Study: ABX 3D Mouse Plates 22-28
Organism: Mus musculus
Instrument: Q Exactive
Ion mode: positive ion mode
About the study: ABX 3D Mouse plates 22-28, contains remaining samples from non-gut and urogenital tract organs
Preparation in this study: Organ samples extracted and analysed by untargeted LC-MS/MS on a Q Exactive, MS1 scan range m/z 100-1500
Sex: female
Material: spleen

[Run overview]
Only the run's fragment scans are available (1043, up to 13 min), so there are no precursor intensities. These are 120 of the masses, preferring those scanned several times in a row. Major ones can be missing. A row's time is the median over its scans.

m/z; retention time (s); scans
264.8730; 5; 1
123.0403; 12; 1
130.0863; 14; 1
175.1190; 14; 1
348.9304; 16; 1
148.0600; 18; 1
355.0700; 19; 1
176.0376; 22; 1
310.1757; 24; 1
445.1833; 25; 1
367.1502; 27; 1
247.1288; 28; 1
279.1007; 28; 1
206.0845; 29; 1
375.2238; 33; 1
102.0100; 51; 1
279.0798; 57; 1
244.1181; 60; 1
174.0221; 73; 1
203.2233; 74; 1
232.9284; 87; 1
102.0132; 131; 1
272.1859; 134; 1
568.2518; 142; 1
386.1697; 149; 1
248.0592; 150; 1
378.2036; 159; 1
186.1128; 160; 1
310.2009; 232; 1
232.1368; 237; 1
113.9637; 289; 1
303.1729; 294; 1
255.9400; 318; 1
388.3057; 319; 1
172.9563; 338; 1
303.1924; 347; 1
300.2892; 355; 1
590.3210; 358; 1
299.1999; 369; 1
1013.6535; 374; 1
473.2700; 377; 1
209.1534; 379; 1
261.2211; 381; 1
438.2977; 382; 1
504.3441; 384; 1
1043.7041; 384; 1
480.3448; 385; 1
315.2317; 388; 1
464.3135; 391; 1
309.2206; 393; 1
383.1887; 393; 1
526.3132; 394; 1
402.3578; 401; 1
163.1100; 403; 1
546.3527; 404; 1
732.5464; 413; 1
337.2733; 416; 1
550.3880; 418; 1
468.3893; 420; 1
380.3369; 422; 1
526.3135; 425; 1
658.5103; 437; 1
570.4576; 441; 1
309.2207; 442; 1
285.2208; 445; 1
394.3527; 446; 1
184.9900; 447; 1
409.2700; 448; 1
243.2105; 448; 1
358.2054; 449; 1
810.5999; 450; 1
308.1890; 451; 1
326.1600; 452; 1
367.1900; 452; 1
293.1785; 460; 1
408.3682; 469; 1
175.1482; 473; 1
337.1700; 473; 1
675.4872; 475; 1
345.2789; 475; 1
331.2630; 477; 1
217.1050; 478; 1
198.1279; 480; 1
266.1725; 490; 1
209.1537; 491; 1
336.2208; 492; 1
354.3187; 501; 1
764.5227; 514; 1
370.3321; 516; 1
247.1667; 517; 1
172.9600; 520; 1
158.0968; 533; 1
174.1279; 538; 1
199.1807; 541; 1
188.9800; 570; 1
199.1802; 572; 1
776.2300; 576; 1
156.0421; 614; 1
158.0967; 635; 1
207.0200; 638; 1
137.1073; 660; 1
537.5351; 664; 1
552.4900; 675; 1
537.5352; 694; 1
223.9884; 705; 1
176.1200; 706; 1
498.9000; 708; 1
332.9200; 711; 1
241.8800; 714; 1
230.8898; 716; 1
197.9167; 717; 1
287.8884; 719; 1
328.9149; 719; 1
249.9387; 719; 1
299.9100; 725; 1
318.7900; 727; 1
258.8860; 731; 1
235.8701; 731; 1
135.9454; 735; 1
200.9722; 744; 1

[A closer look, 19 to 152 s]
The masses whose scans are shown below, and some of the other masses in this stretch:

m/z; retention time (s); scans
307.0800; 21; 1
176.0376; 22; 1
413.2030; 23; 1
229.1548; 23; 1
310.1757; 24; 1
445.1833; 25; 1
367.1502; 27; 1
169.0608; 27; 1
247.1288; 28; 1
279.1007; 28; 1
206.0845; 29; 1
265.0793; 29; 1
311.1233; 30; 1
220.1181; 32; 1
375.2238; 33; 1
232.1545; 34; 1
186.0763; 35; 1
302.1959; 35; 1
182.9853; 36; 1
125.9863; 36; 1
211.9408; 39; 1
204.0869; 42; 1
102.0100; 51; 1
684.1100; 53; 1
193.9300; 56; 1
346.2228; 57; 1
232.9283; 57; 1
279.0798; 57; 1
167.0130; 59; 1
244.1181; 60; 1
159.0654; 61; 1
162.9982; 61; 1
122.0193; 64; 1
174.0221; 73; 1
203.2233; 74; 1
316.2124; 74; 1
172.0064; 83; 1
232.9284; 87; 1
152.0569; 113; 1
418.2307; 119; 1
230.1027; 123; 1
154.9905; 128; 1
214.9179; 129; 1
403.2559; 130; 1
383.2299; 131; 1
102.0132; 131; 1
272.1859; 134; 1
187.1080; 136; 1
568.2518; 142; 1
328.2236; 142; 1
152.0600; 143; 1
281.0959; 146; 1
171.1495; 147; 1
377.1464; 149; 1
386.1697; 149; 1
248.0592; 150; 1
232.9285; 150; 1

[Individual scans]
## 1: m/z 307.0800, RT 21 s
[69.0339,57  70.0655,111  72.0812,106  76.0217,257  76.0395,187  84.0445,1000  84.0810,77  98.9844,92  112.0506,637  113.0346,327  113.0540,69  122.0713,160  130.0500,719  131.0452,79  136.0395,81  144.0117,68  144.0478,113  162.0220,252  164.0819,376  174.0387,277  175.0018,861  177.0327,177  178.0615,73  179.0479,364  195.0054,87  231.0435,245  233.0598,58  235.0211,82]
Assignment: Small ions: 130.0500 C5H8NO3+, 122.0713 C6H8N3+, 113.0346 C4H5N2O2+, 112.0506 C4H6N3O+, 84.0810 C5H10N+, 84.0445 C4H6NO+, 76.0395 C2H6NO2+, 72.0812 C4H10N+, 70.0655 C4H8N+, 69.0339 C4H5O+. Formula candidates: C9H16N4O6P+, score 0.16. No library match.

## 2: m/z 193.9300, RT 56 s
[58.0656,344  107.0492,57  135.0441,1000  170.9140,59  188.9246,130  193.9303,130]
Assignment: No confident formula. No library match.

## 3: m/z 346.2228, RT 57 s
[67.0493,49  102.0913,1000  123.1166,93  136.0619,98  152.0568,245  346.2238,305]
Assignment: Best ion formula, uncertain: C17H32NO6+. This scan alone may not settle the call.
Assigned peaks:
346.2238: C17H32NO6+ (precursor)
123.1166: C9H15+
102.0913: C5H12NO+

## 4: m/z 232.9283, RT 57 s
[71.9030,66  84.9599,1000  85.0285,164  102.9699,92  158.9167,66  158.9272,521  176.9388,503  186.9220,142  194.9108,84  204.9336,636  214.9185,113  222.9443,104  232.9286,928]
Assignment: Reads as inorganic or metal-containing ion.

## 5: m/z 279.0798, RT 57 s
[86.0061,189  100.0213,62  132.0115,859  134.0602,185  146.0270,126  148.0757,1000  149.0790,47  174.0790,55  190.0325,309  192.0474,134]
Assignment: [M+H]+ of C13H14N2O3S; best candidate, uncertain: O=C(O)C1CSC(Cc2c[nH]c3ccc(O)cc23)N1. Class: Carboxylic acids and derivatives.
Assigned peaks:
192.0474: C10H10NOS+ (loss of C3H5NO2)
190.0325: C10H8NOS+ (loss of C3H7NO2)
148.0757: C9H10NO+ (loss of C4H5NO2S)
146.0270: C5H8NO2S+ (loss of C8H7NO)
134.0602: C8H8NO+ (loss of C5H7NO2S)
132.0115: C4H6NO2S+ (loss of C9H9NO)
100.0213: C4H6NS+ (loss of C9H9NO3)
86.0061: C3H4NS+ (loss of C10H11NO3)
Ranked candidates for C13H14N2O3S [M+H]+:
69% O=C(O)C1CSC(Cc2c[nH]c3ccc(O)cc23)N1
31% none of these

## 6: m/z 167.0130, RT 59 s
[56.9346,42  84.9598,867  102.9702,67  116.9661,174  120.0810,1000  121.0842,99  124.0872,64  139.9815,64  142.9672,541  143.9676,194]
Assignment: Likely calcium adduct ion: CaC5H7N2O2+.

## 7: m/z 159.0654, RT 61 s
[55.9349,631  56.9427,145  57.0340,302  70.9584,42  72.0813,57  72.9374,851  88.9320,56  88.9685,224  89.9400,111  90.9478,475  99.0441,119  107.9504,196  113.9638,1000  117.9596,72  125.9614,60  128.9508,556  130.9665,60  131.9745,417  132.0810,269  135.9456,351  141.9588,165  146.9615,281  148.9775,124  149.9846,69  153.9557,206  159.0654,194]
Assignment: Best ion formula, uncertain: C7H11O4+. Much of the strong signal is not assigned to this ion.

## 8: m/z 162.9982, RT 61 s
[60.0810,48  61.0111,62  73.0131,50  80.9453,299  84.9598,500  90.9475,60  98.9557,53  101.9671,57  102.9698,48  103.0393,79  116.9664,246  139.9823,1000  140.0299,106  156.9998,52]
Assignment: Reads as inorganic or metal-containing ion. This scan alone may not settle the call.

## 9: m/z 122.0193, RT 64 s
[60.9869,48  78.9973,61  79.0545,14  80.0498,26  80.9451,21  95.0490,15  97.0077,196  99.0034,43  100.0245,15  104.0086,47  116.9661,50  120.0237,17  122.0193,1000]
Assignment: Losses from the precursor: H2O to 104.0086. No confident formula. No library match.

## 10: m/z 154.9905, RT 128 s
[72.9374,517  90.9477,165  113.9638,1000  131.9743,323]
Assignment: Reads as inorganic or metal-containing ion.

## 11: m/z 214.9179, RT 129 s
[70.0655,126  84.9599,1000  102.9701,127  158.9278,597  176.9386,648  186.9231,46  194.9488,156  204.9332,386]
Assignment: Reads as inorganic or metal-containing ion.

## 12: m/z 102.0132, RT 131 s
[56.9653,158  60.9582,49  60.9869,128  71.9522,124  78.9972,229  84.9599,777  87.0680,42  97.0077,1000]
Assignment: Reads as inorganic or metal-containing ion.

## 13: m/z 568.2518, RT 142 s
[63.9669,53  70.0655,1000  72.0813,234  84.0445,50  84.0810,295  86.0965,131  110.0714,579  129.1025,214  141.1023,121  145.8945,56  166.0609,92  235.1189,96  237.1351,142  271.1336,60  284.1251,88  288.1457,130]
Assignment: Best ion formula, uncertain: C27H34N7O7+.
Assigned peaks:
288.1457: C14H18N5O2+
271.1336: C17H19O3+
237.1351: C11H17N4O2+
235.1189: C11H15N4O2+
166.0609: C7H8N3O2+
141.1023: C7H13N2O+
129.1025: C6H13N2O+
110.0714: C5H8N3+
86.0965: C5H12N+
84.0810: C5H10N+
84.0445: C4H6NO+
72.0813: C4H10N+
70.0655: C4H8N+

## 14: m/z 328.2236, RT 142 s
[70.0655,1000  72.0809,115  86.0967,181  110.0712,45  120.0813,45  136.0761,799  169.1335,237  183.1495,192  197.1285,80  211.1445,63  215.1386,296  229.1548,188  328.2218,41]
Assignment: [M+H]+ of C16H29N3O4; a weak lead is Ile-Pro-Val, CCC(C)C(N)C(=O)N1CCCC1C(=O)NC(C(=O)O)C(C)C or something close to it.
Assigned peaks:
328.2218: C16H30N3O4+ (precursor)
229.1548: C11H21N2O3+ (loss of C5H9NO)
215.1386: C10H19N2O3+ (loss of C6H11NO)
211.1445: C11H19N2O2+ (loss of C5H11NO2)
197.1285: C10H17N2O2+ (loss of C6H13NO2)
183.1495: C10H19N2O+ (loss of C6H11NO3)
169.1335: C9H17N2O+ (loss of C7H13NO3)
136.0761: C8H10NO+ (loss of C8H20N2O3)
120.0813: C8H10N+
110.0712: C5H8N3+
86.0967: C5H12N+
72.0809: C4H10N+
70.0655: C4H8N+

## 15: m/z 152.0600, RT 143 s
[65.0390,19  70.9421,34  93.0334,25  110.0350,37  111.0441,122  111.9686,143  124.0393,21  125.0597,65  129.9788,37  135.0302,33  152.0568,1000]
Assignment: Small ions: 124.0393 C6H6NO2+, 111.0441 C6H7O2+. No confident formula. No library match.

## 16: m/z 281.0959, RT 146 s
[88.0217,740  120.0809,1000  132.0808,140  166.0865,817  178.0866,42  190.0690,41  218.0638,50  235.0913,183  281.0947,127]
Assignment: [M+H]+ of C13H16N2O3S; probably 3-phenyl-2-(1,3-thiazolidine-4-carbonylamino)propanoic acid, O=C(O)C(Cc1ccccc1)NC(=O)C1CSCN1 or a near isomer. Class: Carboxylic acids and derivatives.
Assigned peaks:
281.0947: C13H17N2O3S+ (precursor)
218.0638: C12H12NOS+ (loss of CH5NO2)
190.0690: C11H12NS+ (loss of C2H5NO3)
178.0866: C10H12NO2+ (loss of C3H5NOS)
166.0865: C9H12NO2+ (loss of C4H5NOS)
132.0808: C9H10N+ (loss of C4H7NO3S)
120.0809: C8H10N+ (loss of C5H7NO3S)
88.0217: C3H6NS+ (loss of C10H11NO3)

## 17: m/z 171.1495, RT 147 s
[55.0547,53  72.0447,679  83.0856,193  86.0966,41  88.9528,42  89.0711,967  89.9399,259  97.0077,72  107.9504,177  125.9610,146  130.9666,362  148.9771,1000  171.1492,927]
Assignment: Best ion formula, uncertain: C9H19N2O+.

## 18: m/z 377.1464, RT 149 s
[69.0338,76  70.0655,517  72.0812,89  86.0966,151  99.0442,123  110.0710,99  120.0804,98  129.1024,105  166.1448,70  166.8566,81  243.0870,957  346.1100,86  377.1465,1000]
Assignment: [M+H]+ of C17H20N4O6, probably Riboflavin, Cc1cc2nc3c(=O)[nH]c(=O)nc-3n(CC(O)C(O)C(O)CO)c2cc1C. Class: Pteridines and derivatives.
Assigned peaks:
377.1465: C17H21N4O6+ (precursor)
129.1024: C6H13N2O+
120.0804: C8H10N+
110.0710: C5H8N3+
99.0442: C5H7O2+
86.0966: C5H12N+
72.0812: C4H10N+
70.0655: C4H8N+
69.0338: C4H5O+
Ranked candidates for C17H20N4O6 [M+H]+:
70% Riboflavin, Cc1cc2nc3c(=O)[nH]c(=O)nc-3n(CC(O)C(O)C(O)CO)c2cc1C
8% Cc1cc2nc(-c3nnco3)c(=O)n(CC(O)C(O)C(O)CO)c2cc1C
7% Cc1cccc2c1nc1c(=O)n(C)c(=O)nc-1n2CC(O)C(O)C(O)CO
6% Cc1cc2nc3[nH]c(=O)n(CC(O)C(O)C(O)CO)c(=O)c3nc2cc1C
9% none of these

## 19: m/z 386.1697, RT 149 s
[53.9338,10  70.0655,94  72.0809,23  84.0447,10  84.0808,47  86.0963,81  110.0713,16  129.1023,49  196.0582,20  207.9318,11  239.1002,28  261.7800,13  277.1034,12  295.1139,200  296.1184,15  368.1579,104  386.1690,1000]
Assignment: Small ions: 129.1023 C6H13N2O+, 110.0713 C5H8N3+, 86.0963 C5H12N+, 84.0808 C5H10N+, 84.0447 C4H6NO+, 72.0809 C4H10N+, 70.0655 C4H8N+. No confident formula. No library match.

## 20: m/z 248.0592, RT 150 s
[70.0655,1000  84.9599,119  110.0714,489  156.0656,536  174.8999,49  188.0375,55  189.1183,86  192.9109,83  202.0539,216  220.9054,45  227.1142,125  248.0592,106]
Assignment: Losses from the precursor: CH2O2 to 202.0539. Small ions: 156.0656 C7H10NO3+, 110.0714 C5H8N3+, 70.0655 C4H8N+. No confident formula. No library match.

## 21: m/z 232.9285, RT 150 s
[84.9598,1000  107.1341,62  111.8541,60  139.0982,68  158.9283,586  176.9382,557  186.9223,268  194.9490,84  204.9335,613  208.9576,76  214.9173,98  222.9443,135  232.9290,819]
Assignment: Reads as inorganic or metal-containing ion.

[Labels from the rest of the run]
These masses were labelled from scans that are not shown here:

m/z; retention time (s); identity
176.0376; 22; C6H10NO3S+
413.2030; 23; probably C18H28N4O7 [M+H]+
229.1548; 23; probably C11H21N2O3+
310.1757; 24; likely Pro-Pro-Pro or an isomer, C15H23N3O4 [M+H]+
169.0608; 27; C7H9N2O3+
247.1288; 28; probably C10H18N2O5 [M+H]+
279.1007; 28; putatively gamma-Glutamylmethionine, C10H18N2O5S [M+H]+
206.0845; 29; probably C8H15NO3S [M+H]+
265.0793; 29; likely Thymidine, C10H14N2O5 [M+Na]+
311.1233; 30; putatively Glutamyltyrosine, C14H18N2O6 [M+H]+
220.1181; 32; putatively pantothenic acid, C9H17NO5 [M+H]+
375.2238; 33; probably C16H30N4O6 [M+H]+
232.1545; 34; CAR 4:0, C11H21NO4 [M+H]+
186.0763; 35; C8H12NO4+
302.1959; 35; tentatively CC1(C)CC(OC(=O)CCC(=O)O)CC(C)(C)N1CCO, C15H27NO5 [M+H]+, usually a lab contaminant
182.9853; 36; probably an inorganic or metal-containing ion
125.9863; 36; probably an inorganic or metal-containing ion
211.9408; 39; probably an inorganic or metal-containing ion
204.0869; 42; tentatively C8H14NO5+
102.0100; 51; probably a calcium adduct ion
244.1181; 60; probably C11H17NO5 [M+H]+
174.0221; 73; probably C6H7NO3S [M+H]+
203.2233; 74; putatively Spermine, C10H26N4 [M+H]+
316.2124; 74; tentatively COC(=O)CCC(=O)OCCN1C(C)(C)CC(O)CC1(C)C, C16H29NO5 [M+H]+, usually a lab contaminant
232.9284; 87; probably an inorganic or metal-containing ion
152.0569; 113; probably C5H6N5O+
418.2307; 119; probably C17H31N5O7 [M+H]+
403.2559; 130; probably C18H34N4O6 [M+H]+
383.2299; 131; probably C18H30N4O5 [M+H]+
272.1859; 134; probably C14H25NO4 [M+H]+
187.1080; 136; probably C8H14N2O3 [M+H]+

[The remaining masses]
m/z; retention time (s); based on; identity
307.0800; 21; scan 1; not assigned
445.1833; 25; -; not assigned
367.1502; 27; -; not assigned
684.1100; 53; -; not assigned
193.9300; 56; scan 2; not assigned
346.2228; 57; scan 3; tentatively C17H32NO6+
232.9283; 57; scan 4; probably an inorganic or metal-containing ion
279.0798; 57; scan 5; tentatively O=C(O)C1CSC(Cc2c[nH]c3ccc(O)cc23)N1, C13H14N2O3S [M+H]+
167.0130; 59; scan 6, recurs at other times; probably a calcium adduct ion (perhaps background, or a peak's tail)
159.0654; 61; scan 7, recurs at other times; tentatively C7H11O4+ (the spectrum may be mixed) (perhaps background, or a peak's tail)
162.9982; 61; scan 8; probably an inorganic or metal-containing ion
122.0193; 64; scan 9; not assigned
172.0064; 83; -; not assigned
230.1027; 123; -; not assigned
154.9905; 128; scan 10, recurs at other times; probably an inorganic or metal-containing ion (perhaps background, or a peak's tail)
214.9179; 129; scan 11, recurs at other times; probably an inorganic or metal-containing ion (perhaps background, or a peak's tail)
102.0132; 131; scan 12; probably an inorganic or metal-containing ion
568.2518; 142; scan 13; tentatively C27H34N7O7+
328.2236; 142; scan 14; tentatively Ile-Pro-Val or an isomer, C16H29N3O4 [M+H]+
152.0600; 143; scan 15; not assigned
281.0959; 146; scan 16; likely 3-phenyl-2-(1,3-thiazolidine-4-carbonylamino)propanoic acid or an isomer, C13H16N2O3S [M+H]+
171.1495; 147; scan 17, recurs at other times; tentatively C9H19N2O+ (perhaps background, or a peak's tail)
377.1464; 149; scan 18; likely Riboflavin, C17H20N4O6 [M+H]+
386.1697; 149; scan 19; not assigned
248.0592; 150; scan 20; not assigned
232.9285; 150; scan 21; probably an inorganic or metal-containing ion